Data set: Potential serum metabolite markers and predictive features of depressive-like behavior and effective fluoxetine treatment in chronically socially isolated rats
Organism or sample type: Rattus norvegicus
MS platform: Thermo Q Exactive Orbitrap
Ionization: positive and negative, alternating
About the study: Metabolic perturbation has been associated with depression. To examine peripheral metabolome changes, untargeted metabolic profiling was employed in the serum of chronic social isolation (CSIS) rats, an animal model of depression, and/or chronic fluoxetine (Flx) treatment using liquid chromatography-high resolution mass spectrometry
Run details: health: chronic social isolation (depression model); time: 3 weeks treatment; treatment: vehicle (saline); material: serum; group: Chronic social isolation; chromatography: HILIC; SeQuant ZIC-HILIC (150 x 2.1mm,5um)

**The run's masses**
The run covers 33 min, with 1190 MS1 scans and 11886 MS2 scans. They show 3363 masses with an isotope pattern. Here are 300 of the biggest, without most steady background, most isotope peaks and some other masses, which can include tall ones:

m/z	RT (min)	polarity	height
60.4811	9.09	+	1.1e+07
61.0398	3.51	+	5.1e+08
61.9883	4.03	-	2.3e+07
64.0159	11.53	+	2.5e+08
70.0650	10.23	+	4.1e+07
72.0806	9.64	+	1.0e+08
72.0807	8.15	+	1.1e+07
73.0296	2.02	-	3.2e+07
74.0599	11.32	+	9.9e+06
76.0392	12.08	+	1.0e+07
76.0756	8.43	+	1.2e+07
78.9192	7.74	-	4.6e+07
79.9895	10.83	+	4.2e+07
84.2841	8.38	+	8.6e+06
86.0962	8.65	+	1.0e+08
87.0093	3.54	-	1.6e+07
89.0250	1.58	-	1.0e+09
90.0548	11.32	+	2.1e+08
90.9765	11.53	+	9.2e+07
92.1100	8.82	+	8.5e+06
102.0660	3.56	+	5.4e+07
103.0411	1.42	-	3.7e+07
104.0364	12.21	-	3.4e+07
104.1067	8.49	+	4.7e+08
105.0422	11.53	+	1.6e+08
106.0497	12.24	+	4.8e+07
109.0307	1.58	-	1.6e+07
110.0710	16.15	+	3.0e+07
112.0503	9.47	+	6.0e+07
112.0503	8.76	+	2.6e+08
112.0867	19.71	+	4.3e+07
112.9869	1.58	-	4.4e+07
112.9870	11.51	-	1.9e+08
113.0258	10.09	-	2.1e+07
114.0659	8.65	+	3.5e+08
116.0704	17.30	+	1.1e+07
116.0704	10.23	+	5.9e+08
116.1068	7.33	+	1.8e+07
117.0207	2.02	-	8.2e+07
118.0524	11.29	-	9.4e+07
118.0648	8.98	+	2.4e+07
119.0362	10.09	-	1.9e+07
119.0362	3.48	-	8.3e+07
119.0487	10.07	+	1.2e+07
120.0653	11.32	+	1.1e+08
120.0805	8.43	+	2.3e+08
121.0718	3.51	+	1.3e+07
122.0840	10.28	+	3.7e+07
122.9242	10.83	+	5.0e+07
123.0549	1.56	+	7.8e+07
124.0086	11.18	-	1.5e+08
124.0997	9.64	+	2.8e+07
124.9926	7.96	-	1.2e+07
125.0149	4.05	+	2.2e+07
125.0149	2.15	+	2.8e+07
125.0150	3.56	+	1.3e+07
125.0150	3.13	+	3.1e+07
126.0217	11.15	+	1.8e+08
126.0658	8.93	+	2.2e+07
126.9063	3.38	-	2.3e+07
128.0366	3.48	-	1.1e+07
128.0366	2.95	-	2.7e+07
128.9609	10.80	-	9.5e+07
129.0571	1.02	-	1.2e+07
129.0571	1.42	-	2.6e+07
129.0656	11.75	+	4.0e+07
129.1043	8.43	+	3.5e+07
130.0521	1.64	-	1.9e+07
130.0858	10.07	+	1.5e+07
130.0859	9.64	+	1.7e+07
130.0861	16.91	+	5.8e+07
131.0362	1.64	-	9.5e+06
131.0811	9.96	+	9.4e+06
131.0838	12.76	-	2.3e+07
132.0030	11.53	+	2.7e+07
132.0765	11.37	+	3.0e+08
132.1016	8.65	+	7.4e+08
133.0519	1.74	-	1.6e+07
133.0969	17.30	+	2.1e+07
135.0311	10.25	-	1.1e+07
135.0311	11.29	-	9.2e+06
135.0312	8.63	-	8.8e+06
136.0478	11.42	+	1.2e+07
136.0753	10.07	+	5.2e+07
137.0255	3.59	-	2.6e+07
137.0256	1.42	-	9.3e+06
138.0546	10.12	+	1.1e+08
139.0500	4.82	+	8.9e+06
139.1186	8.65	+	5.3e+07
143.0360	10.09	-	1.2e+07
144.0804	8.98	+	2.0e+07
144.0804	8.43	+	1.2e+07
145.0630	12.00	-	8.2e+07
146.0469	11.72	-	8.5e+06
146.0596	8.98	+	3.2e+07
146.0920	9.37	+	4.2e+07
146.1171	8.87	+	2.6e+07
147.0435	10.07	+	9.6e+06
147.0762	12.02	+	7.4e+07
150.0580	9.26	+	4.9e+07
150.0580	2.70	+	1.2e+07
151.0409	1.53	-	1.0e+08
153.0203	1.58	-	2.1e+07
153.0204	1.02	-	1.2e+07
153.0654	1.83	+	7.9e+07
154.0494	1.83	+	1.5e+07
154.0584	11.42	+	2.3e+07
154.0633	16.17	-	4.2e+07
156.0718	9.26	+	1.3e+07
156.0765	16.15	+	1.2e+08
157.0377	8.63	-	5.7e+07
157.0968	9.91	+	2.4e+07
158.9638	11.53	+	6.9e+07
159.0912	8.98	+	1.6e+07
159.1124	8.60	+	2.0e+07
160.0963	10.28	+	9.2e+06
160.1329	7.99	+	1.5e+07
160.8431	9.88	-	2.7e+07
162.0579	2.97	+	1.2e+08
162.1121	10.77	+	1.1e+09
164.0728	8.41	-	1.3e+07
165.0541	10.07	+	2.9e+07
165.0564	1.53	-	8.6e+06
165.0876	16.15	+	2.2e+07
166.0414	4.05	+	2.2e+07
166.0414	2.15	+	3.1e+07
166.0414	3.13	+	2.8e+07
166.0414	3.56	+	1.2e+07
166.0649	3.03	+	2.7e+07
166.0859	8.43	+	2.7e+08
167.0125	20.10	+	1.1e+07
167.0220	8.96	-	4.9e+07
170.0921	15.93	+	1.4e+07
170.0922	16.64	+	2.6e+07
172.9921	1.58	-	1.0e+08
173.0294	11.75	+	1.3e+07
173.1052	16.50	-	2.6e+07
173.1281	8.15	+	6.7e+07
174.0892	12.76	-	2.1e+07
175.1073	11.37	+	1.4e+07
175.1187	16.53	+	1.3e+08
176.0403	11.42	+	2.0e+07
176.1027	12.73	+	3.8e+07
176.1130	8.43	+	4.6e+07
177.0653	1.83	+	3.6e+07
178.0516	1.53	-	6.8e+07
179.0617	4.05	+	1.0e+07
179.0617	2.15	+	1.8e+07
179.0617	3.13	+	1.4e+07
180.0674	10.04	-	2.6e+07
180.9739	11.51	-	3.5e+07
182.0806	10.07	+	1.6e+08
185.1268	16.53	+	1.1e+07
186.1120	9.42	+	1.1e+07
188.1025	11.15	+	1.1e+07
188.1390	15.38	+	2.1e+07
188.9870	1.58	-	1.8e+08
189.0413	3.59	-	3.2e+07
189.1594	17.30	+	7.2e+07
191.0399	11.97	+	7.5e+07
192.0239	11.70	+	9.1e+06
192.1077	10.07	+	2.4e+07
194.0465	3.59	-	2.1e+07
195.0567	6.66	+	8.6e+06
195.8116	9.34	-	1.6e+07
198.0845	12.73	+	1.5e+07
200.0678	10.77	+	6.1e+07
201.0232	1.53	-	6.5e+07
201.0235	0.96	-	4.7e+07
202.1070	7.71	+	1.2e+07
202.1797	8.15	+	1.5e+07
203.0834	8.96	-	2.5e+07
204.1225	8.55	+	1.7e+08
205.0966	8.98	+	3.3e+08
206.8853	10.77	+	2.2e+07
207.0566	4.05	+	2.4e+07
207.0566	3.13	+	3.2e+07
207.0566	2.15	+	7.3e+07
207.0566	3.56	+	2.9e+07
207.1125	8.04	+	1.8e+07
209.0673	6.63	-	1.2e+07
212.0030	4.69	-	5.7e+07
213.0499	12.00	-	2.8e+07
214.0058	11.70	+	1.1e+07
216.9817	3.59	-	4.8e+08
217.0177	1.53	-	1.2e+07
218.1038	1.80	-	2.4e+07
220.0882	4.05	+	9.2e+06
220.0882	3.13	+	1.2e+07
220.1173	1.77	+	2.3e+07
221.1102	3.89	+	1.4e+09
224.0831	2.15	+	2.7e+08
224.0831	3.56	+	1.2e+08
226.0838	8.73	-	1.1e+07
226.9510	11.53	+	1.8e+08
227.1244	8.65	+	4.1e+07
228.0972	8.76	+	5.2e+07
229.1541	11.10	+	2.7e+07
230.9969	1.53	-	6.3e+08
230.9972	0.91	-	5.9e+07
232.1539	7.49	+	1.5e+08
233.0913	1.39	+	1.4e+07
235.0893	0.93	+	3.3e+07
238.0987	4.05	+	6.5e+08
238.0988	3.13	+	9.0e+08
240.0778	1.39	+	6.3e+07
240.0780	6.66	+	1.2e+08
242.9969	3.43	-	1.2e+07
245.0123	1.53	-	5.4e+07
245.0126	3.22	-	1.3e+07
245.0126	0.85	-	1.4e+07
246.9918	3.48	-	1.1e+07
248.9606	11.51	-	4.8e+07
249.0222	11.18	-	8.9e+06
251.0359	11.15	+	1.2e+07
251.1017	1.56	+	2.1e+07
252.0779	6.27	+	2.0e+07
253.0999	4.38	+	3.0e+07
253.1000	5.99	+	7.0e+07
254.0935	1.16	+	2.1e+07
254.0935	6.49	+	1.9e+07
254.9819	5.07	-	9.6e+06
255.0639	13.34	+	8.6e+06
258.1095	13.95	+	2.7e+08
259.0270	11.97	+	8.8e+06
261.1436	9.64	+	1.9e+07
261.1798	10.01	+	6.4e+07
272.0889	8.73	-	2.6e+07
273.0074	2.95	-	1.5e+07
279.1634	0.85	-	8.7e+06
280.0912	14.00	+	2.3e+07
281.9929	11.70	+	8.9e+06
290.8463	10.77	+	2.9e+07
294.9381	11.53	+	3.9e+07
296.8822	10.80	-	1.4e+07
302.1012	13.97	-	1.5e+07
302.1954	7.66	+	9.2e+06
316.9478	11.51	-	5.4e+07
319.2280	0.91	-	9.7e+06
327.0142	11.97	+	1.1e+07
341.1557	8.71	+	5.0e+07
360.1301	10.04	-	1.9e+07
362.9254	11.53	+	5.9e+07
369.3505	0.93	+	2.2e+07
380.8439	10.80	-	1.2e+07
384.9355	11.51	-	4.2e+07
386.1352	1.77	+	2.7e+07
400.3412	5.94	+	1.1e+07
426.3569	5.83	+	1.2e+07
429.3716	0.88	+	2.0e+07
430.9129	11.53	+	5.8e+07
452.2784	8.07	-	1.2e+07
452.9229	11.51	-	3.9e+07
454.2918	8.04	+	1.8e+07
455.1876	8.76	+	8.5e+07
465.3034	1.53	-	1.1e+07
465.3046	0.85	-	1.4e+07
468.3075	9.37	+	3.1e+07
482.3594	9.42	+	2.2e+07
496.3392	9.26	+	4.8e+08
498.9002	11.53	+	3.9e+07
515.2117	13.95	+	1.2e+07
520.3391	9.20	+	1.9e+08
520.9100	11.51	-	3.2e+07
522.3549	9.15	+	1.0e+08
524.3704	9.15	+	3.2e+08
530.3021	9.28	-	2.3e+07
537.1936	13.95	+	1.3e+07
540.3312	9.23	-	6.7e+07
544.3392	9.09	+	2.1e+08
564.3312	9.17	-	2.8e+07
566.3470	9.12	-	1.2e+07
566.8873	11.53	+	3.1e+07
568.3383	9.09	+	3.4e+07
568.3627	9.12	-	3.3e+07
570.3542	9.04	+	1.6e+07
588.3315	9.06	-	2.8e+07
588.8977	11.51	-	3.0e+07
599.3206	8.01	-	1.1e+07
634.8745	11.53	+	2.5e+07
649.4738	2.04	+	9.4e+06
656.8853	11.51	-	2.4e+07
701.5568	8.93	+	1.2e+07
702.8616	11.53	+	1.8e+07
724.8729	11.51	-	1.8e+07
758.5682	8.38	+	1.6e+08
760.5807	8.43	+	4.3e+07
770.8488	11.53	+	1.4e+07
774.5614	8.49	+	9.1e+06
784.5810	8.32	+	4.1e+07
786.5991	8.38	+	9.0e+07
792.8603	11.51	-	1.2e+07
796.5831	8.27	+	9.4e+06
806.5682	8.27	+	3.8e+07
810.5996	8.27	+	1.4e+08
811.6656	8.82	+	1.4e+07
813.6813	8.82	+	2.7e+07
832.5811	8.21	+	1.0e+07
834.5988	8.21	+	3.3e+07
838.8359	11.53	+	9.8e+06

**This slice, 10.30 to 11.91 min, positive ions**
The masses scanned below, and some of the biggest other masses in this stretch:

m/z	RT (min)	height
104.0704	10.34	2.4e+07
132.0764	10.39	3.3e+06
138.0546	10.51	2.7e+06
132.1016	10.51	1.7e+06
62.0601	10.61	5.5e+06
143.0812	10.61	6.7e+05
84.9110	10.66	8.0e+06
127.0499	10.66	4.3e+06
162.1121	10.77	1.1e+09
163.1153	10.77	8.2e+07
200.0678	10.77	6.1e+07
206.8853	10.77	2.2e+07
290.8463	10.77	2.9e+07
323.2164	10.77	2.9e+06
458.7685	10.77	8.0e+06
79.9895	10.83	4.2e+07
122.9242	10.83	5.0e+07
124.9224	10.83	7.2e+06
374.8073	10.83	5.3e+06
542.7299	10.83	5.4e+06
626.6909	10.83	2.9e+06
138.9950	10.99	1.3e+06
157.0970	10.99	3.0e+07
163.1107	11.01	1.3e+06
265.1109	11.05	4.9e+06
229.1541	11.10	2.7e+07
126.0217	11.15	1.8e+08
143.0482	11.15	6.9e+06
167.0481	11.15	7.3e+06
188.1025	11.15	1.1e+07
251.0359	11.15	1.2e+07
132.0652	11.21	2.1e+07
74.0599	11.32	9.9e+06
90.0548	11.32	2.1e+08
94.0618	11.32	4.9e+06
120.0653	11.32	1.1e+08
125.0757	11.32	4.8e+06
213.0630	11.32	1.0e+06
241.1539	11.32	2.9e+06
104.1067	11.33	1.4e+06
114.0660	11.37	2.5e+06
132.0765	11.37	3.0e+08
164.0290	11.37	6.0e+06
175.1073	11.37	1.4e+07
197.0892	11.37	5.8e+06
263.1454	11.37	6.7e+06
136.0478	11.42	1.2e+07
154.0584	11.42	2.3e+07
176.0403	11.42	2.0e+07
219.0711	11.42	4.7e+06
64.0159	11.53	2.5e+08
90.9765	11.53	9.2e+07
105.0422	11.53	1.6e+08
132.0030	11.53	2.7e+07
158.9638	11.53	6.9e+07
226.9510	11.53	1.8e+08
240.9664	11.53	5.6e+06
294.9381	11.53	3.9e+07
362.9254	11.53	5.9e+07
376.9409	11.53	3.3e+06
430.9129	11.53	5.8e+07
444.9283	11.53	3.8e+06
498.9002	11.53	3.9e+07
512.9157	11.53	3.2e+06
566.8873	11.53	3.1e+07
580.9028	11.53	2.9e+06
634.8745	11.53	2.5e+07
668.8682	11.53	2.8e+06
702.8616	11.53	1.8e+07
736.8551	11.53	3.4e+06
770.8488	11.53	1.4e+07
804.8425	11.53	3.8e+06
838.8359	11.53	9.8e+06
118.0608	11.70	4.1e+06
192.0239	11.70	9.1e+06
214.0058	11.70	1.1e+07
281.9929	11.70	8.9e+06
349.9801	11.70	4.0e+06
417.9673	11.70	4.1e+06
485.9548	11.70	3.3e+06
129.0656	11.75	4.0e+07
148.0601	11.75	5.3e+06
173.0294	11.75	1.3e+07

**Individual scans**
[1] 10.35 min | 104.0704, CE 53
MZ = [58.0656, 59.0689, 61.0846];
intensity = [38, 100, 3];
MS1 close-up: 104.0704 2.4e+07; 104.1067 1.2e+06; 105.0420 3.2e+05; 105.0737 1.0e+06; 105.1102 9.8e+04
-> Likely formula C4H9NO2 ([M+H]+, ion C4H10NO2+). Some main peaks are unassigned, so the spectrum may be mixed.

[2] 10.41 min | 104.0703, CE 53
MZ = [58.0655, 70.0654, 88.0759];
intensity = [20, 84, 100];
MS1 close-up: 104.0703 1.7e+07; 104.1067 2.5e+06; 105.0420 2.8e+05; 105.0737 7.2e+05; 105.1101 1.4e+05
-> The ion is C4H10NO2+.

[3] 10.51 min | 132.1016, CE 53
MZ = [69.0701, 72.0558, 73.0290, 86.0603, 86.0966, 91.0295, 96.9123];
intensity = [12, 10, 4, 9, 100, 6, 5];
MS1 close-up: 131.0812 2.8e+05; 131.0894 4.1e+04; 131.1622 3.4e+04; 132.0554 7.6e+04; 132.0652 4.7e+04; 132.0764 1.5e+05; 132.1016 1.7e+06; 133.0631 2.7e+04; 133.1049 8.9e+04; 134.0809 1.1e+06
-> [M+H]+ of C6H13NO2; a weak lead is Isoleucine, CCC(C)C(N)C(=O)O or something close to it. Confidence 0.52. Likely class: Carboxylic acids and derivatives.
Ranked candidates for C6H13NO2 [M+H]+: Isoleucine, CCC(C)C(N)C(=O)O (0.26); Leucine, CC(C)CC(N)C(=O)O (0.09); Norleucine, CCCCC(N)C(=O)O (0.03); something else (0.62)
Annotated peaks: 69.0701 C5H9+ (loss of CH5NO2); 73.0290 C3H5O2+ (loss of C3H9N); 86.0603 C4H8NO+ (loss of C2H6O); 86.0966 C5H12N+ (loss of CH2O2)

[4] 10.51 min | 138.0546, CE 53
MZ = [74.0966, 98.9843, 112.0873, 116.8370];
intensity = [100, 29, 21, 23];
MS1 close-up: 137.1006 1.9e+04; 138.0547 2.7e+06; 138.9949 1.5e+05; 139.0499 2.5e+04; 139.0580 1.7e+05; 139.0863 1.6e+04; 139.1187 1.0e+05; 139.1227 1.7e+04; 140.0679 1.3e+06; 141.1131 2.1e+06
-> The ion is C7H8NO2+. Some main peaks are unassigned, so the spectrum may be mixed.

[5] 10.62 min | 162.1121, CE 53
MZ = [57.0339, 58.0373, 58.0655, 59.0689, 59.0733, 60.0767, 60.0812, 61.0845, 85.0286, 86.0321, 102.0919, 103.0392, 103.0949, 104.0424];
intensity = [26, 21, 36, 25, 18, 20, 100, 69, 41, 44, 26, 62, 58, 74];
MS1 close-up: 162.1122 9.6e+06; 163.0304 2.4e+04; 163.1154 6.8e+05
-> The ion is C7H16NO3+. Some main peaks are unassigned, so the spectrum may be mixed.

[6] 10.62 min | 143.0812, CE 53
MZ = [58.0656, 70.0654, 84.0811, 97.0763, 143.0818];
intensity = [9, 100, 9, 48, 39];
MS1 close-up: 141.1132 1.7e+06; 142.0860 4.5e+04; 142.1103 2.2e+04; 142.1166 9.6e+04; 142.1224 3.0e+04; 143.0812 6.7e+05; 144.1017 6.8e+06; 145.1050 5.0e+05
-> Likely formula C6H10N2O2 ([M+H]+, ion C6H11N2O2+). Confidence 0.84. Likely class: Carboxylic acids and derivatives.
Ranked candidates for C6H10N2O2 [M+H]+: N=CN1CCCC1C(=O)O (in silico) (0.14); 4,5,6,7-tetrahydro-1H-1,3-diazepine-7-carboxylic acid, O=C(O)C1CCCN=CN1 (0.04); 1-methyl-5,6-dihydro-4H-pyrimidine-4-carboxylic acid, CN1C=NC(C(=O)O)CC1 (0.03); something else (0.79)
Annotated peaks: 58.0656 C3H8N+ (loss of C3H3NO2); 70.0654 C4H8N+ (loss of C2H3NO2); 84.0811 C5H10N+ (loss of CHNO2); 97.0763 C5H9N2+ (loss of CH2O2); 143.0818 precursor

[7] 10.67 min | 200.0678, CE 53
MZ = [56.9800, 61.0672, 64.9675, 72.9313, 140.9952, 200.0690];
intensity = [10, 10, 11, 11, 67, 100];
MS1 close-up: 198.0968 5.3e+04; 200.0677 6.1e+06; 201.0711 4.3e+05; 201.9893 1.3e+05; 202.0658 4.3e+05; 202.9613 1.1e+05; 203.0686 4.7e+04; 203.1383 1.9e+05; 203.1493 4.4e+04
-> Appears at about the same time as scan 5, and together they fit one molecule, C7H15NO3, as [M+H]+ there and [M+K]+ here. So this ion is probably C7H15KNO3+.
Annotated peaks: 140.9952 C4H6KO3+ (loss of C3H9N); 200.0690 precursor

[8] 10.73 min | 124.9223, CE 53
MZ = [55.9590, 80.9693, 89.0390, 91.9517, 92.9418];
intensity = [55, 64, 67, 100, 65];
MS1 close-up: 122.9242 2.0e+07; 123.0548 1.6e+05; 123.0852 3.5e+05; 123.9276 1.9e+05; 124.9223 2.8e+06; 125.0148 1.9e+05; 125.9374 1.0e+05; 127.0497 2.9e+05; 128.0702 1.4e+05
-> Reads as inorganic or metal-containing ion. Confidence 0.65.

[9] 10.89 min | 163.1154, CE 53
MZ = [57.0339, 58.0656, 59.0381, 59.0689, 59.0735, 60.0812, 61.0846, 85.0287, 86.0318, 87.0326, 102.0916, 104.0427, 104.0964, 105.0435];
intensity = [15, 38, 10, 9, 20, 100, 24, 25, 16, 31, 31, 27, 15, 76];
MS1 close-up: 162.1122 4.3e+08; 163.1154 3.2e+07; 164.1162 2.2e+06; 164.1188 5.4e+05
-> The ion is C7H16NO3+. Confidence 0.98. Likely class: Organonitrogen compounds. What was isolated is the M+1 isotope of that ion.

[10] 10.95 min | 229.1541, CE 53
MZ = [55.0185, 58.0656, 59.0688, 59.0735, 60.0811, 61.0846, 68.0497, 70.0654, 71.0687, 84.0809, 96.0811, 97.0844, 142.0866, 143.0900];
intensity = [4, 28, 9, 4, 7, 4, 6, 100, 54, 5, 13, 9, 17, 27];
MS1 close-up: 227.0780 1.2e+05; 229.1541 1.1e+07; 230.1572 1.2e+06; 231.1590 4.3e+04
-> Likely Tmap, CC(C(=O)N1CCCC1C(=O)[O-])[N+](C)(C)C (C11H21N2O3, [M]+). Confidence 0.75.
Ranked candidates for C11H20N2O3 [M]+: Tmap, CC(C(=O)N1CCCC1C(=O)[O-])[N+](C)(C)C (0.75); something else (0.25)
Annotated peaks: 55.0185 C3H3O+; 58.0656 C3H8N+; 60.0811 C3H10N+ protonated trimethylamine; 68.0497 C4H6N+; 70.0654 C4H8N+ pyrrolinium (proline/pyrrolidine immonium); 84.0809 C5H10N+; 96.0811 C6H10N+; 142.0866 C7H12NO2+ (loss of C4H9NO)

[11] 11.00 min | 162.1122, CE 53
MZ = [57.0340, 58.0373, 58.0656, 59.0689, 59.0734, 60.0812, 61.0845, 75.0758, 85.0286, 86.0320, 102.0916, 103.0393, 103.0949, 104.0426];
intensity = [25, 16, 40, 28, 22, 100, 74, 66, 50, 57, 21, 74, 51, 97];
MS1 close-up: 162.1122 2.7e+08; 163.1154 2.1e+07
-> The ion is C7H16NO3+. Some main peaks are unassigned, so the spectrum may be mixed.

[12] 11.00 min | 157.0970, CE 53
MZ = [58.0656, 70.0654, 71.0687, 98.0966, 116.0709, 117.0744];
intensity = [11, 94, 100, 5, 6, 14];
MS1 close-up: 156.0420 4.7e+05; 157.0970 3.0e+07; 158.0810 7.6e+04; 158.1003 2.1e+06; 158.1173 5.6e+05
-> The ion is C7H13N2O2+. Some main peaks are unassigned, so the spectrum may be mixed.

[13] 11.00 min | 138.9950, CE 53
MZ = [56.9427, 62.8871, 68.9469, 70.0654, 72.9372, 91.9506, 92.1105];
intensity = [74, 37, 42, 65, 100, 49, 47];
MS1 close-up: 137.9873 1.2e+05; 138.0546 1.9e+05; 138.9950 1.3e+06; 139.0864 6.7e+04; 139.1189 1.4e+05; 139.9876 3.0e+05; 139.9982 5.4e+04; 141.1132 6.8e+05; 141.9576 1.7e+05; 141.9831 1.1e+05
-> Reads as inorganic or metal-containing ion. Confidence 0.65.

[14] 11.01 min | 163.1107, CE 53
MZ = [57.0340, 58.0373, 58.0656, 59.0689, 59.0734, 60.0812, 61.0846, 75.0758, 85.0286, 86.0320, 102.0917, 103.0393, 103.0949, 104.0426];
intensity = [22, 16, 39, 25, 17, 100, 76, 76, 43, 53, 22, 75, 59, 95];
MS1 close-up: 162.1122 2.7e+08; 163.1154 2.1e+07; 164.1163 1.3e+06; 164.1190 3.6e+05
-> Formula: undetermined. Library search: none. The spectrum may be mixed.

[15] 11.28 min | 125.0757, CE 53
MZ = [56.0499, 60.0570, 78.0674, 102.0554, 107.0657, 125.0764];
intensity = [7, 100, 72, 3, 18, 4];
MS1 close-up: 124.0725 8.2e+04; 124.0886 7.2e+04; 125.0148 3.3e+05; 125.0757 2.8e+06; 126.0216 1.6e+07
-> Neutral losses: H2O to 107.0657. Formula: undetermined. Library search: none.

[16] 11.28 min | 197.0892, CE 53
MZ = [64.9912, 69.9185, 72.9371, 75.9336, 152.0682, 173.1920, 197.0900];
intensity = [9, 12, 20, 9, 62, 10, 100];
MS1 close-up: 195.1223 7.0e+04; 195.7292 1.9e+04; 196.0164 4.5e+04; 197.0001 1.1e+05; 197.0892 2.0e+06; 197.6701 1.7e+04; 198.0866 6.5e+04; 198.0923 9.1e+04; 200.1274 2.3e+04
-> Ion formula probably C7H14N2NaO3+. A better scan would help confirm this. Confidence 0.86.
Ranked candidates for C7H14N2O3 [M+Na]+: N-Alpha-Acetyl-Ornithine, CC(=O)NC(CCCN)C(=O)O (0.08); N-epsilon-Formyl-L-lysine, NC(CCCCNC=O)C(=O)O (0.03); something else (0.89)
Annotated peaks: 152.0682 C6H11NNaO2+ (loss of CH3NO); 197.0900 precursor

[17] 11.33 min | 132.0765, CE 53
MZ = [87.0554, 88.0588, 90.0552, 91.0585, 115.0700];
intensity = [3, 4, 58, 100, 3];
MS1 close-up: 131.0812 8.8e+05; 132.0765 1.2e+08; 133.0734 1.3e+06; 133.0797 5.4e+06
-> The ion is C4H10N3O2+. Some main peaks are unassigned, so the spectrum may be mixed.

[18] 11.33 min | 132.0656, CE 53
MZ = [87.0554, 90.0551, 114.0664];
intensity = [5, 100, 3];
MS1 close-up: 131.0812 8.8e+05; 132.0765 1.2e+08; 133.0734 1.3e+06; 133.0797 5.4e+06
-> Likely N-acetylalanine, CC(=O)NC(C)C(=O)O (C5H9NO3, [M+H]+). Confidence 0.72. The spectrum may be mixed.
Ranked candidates for C5H9NO3 [M+H]+: N-acetylalanine, CC(=O)NC(C)C(=O)O (0.72); something else (0.28)
Annotated peaks: 90.0551 C3H8NO2+ (loss of C2H2O)

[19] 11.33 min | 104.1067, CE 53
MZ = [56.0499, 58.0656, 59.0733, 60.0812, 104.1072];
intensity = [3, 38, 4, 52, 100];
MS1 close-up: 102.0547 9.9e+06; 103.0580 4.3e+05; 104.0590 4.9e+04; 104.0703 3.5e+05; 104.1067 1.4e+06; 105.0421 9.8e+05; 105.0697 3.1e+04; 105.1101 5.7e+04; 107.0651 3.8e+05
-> [M]+ of C5H14NO; a weak lead is Choline, C[N+](C)(C)CCO or something close to it. Confidence 0.62. Likely class: Organonitrogen compounds.
Ranked candidates for C5H14NO [M]+: Choline, C[N+](C)(C)CCO (0.47); something else (0.53)
Annotated peaks: 56.0499 C3H6N+; 58.0656 C3H8N+ (loss of C2H6O); 60.0812 C3H10N+ (loss of C2H4O); 104.1072 precursor

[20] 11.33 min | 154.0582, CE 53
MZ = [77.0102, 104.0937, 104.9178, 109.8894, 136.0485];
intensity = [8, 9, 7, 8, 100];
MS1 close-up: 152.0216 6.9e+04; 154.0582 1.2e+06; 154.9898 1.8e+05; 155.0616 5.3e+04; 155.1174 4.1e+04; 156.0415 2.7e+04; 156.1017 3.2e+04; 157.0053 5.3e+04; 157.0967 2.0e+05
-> Appears at about the same time as scan 17, and the two masses fit one molecule, C4H9N3O2, as [M+H]+ there and [M+Na]+ here. That would make the ion C4H9N3NaO2+.
Ranked candidates for C4H9N3O2 [M+Na]+: Creatine, CN(CC(=O)O)C(=N)N (0.34); something else (0.66)
Annotated peaks: 136.0485 C4H7N3NaO+ (loss of H2O)

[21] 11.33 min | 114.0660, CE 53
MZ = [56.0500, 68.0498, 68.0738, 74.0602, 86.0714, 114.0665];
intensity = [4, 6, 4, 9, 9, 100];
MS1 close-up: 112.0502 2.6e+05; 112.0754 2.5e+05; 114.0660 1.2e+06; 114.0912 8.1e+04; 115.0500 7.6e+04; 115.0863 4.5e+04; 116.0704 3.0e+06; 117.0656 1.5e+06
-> Likely formula C4H7N3O ([M+H]+, ion C4H8N3O+). Confidence 0.86.
Ranked candidates for C4H7N3O [M+H]+: 5,6-dihydro-2H-1,2,4-triazine-1-carbaldehyde, O=CN1CCN=CN1 (0.12); Creatinine, CN1CC(=O)NC1=N (0.08); 2,3-dimethyl-1H-1,2,4-triazol-5-one, Cc1nc(=O)[nH]n1C (0.06); something else (0.74)
Annotated peaks: 56.0500 C3H6N+ (loss of CH2N2O); 74.0602 C3H8NO+ (loss of CN2); 86.0714 C3H8N3+ (loss of CO); 114.0665 precursor

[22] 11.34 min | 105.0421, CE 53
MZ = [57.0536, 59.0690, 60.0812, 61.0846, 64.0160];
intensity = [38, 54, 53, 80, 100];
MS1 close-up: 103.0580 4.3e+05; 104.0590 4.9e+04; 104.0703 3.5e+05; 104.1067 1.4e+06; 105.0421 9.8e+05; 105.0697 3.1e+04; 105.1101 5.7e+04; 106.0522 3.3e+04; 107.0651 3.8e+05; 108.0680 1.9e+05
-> Ion formula probably C4H6N2Na+.

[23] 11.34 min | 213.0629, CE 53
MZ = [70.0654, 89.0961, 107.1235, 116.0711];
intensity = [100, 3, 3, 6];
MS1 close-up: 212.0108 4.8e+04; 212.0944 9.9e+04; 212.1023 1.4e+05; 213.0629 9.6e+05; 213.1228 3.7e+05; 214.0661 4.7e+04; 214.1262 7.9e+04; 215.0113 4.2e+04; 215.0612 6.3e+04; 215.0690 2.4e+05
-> Elutes with scan 16, and the two masses fit one molecule, C7H14N2O3, as [M+Na]+ there and [M+K]+ here. So this ion is probably C7H14KN2O3+.
Annotated peaks: 70.0654 C4H8N+; 116.0711 C5H10NO2+ (loss of C2H4KNO)

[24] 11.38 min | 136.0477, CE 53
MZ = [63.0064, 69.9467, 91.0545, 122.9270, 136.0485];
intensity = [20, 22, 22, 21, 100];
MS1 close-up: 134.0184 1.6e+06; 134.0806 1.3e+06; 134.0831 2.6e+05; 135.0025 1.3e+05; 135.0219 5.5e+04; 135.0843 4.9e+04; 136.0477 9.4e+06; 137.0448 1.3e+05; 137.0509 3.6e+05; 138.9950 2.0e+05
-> Elutes with scan 21, and together they fit one molecule, C4H7N3O, as [M+H]+ there and [M+Na]+ here. The ion is then C4H7N3NaO+.

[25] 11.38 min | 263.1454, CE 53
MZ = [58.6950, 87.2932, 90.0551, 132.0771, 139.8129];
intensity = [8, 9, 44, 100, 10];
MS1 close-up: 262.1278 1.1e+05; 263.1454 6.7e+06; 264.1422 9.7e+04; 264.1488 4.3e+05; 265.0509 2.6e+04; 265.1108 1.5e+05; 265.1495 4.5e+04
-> Appears at about the same time as scan 17, and together they fit one molecule, C4H9N3O2, as [M+H]+ there and [2M+H]+ here. So this ion is probably C8H19N6O4+.
Annotated peaks: 90.0551 C3H8NO2+; 132.0771 C4H10N3O2+

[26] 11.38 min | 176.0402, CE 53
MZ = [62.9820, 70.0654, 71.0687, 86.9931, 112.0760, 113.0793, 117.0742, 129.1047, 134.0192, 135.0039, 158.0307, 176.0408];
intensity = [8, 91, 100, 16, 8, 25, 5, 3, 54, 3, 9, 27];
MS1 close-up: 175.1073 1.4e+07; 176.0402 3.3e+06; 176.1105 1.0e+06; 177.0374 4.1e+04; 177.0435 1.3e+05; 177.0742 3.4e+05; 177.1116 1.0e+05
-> Appears at about the same time as scan 17, and together they fit one molecule, C4H9N3O2, as [M+H]+ there and [M+2Na-H]+ here. Going by this scan only: Formula: undetermined. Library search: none.

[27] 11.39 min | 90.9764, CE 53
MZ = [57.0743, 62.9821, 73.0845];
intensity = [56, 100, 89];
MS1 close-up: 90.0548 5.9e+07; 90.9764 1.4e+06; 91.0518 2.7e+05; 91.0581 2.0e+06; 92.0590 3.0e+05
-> Reads as salt cluster ion. A better scan would help confirm this. Confidence 0.78. The spectrum may be mixed.

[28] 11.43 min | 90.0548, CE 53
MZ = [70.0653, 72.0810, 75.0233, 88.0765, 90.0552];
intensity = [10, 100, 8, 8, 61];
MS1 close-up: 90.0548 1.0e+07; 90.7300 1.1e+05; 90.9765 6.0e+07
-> Appears at about the same time as scan 17, whose fragments include this mass, so it may be a piece broken off in the ion source. Going by this scan only: Ion formula probably C3H8NO2+. Some main peaks are unassigned, so the spectrum may be mixed.

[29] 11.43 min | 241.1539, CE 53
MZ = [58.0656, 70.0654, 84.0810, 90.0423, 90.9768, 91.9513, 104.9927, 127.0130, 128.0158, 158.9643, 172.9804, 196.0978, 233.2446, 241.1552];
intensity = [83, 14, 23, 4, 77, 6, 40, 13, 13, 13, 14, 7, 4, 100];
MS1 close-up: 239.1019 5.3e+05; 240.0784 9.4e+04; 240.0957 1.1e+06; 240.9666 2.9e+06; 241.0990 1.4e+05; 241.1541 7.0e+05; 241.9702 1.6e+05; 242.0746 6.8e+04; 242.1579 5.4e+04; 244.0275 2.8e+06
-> The ion is C12H21N2O3+. A better scan would help confirm this. The spectrum may be mixed.

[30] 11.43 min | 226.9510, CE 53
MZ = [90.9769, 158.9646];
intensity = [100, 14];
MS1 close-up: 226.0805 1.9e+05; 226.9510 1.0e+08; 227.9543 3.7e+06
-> Reads as salt cluster ion. A better scan would help confirm this. Confidence 0.95.

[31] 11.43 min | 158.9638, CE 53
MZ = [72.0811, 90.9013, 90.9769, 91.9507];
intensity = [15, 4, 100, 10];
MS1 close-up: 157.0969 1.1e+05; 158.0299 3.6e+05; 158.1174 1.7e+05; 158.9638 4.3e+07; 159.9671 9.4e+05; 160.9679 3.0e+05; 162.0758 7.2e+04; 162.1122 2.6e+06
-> Reads as salt cluster ion. Confidence 0.65.

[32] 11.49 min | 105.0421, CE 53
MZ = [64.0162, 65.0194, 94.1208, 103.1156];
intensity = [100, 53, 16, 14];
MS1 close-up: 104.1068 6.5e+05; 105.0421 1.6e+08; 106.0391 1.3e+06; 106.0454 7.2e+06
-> Ion formula probably C4H6N2Na+. A better scan would help confirm this. Confidence 0.76.
Annotated peaks: 64.0162 C2H3NNa+ (loss of C2H3N)

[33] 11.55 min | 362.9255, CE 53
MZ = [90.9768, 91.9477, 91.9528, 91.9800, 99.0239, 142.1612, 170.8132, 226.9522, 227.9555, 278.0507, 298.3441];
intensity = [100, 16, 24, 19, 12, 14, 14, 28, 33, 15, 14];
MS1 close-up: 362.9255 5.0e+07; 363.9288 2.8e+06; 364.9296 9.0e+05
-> Reads as salt cluster ion. Confidence 0.80.

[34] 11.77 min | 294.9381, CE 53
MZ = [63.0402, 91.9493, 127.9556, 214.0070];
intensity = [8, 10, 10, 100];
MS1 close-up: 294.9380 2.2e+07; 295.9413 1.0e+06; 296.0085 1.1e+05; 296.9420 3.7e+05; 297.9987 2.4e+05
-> Reads as salt cluster ion. A better scan would help confirm this. Confidence 0.78.

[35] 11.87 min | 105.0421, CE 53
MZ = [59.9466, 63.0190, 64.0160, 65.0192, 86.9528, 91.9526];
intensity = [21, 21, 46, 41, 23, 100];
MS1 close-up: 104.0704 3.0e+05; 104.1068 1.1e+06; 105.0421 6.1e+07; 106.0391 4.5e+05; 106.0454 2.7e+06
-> The ion is C4H6N2Na+. This ion alone may not settle the call. Some main peaks are unassigned, so the spectrum may be mixed.

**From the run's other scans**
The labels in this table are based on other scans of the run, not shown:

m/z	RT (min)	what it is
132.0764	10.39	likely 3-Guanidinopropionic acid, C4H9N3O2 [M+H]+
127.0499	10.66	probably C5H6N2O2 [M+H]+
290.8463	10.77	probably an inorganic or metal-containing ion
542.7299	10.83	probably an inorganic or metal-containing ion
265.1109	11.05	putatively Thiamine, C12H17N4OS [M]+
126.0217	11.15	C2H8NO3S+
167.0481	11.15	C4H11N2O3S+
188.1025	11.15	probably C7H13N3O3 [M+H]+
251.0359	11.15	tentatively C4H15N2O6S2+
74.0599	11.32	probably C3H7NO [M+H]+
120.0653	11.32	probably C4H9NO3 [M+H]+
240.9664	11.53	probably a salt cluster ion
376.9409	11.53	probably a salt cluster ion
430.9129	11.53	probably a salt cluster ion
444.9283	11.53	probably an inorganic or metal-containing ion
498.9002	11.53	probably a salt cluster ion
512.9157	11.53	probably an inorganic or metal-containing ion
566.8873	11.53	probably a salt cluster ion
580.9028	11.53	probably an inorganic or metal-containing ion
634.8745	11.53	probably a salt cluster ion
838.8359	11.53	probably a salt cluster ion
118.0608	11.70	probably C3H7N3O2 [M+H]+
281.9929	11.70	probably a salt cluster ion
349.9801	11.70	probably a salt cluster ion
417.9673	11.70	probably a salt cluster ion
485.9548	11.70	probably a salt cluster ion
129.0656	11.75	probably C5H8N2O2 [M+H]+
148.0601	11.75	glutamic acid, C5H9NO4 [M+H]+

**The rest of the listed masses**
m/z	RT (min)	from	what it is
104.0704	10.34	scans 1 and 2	probably C4H9NO2 [M+H]+ (the spectrum may be mixed)
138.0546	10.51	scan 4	probably C7H8NO2+ (the spectrum may be mixed)
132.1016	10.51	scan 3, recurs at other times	tentatively Isoleucine or an isomer, C6H13NO2 [M+H]+ (perhaps background, or a peak's tail)
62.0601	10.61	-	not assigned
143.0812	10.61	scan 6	probably C6H10N2O2 [M+H]+
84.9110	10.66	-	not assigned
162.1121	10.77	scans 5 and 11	probably C7H16NO3+ (the spectrum may be mixed), which with 200.0678 and 323.2164 fits [M+H]+ of C7H15NO3
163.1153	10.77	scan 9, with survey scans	probably an isotope peak of 162.1121
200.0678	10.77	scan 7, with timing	probably [M+K]+ of the molecule that gives 162.1121 (C7H15NO3)
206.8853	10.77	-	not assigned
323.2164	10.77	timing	probably [2M+H]+ of the molecule that gives 162.1121 (C7H15NO3)
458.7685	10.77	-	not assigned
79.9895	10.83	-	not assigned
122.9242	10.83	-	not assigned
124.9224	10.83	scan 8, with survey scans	probably an isotope peak of 122.9242
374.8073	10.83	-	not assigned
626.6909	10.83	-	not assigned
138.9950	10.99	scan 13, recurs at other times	probably an inorganic or metal-containing ion (perhaps background, or a peak's tail)
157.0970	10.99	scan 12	probably C7H13N2O2+ (the spectrum may be mixed)
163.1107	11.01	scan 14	not assigned
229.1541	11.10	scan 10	likely Tmap, C11H21N2O3 [M]+
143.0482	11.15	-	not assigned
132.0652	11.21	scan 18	likely N-acetylalanine, C5H9NO3 [M+H]+ (the spectrum may be mixed)
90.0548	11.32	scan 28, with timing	C3H8NO2+, probably an in-source fragment of the molecule that gives 132.0765 (C4H9N3O2)
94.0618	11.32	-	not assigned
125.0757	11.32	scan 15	not assigned
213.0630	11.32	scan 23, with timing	probably [M+K]+ of the molecule that gives 197.0892 (tentatively C7H14N2O3)
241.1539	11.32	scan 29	probably C12H21N2O3+ (the spectrum may be mixed)
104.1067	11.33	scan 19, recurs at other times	tentatively Choline or an isomer, C5H14NO [M]+ (perhaps background, or a peak's tail)
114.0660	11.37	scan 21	probably C4H7N3O [M+H]+
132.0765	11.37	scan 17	probably C4H10N3O2+ (the spectrum may be mixed), which with 154.0584, 176.0403, 263.1454 and 90.0548 fits [M+H]+ of C4H9N3O2
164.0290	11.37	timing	probably [M+2Na-H]+ of the molecule that gives 120.0653 (C4H9NO3)
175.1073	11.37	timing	probably [M+H]+ of the molecule that gives 197.0892 (tentatively C7H14N2O3)
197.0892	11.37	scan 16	tentatively C7H14N2NaO3+, which with 175.1073, 213.0630 and 219.0711 fits [M+Na]+ of C7H14N2O3
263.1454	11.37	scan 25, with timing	probably [2M+H]+ of the molecule that gives 132.0765 (C4H9N3O2)
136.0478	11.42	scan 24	tentatively C4H7N3NaO+
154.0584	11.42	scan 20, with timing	probably [M+Na]+ of the molecule that gives 132.0765 (C4H9N3O2)
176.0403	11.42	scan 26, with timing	probably [M+2Na-H]+ of the molecule that gives 132.0765 (C4H9N3O2)
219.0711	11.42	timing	probably [M+2Na-H]+ of the molecule that gives 197.0892 (tentatively C7H14N2O3)
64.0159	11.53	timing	probably an in-source fragment of the molecule that gives 105.0422 (tentatively C4H6N2Na+)
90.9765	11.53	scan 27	probably a salt cluster ion
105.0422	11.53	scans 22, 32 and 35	tentatively C4H6N2Na+
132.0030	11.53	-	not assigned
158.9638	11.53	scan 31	probably a salt cluster ion
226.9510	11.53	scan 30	probably a salt cluster ion
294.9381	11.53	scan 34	probably a salt cluster ion
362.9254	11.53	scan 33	probably a salt cluster ion
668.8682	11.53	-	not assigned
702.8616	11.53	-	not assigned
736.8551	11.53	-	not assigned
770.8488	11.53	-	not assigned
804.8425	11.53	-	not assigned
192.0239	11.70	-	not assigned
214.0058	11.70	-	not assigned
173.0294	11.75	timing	probably [M+2Na-H]+ of the molecule that gives 129.0656 (C5H8N2O2)

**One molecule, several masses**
- At 10.77 min, 3 masses probably come from one molecule, C7H15NO3: 162.1121 [M+H]+, 200.0678 [M+K]+ and 323.2164 [2M+H]+.
- At 11.32 min, 2 masses probably come from one molecule, C4H9NO3: 120.0653 [M+H]+ and 164.0290 [M+2Na-H]+.
- At 11.37 min, 5 masses probably come from one molecule, C4H9N3O2: 132.0765 [M+H]+, 154.0584 [M+Na]+, 176.0403 [M+2Na-H]+, 263.1454 [2M+H]+ and 90.0548 fragment.
- At 11.37 min, 4 masses probably come from one molecule, C7H14N2O3: 197.0892 [M+Na]+, 175.1073 [M+H]+, 213.0630 [M+K]+ and 219.0711 [M+2Na-H]+.
- At 11.75 min, 2 masses probably come from one molecule, C5H8N2O2: 129.0656 [M+H]+ and 173.0294 [M+2Na-H]+.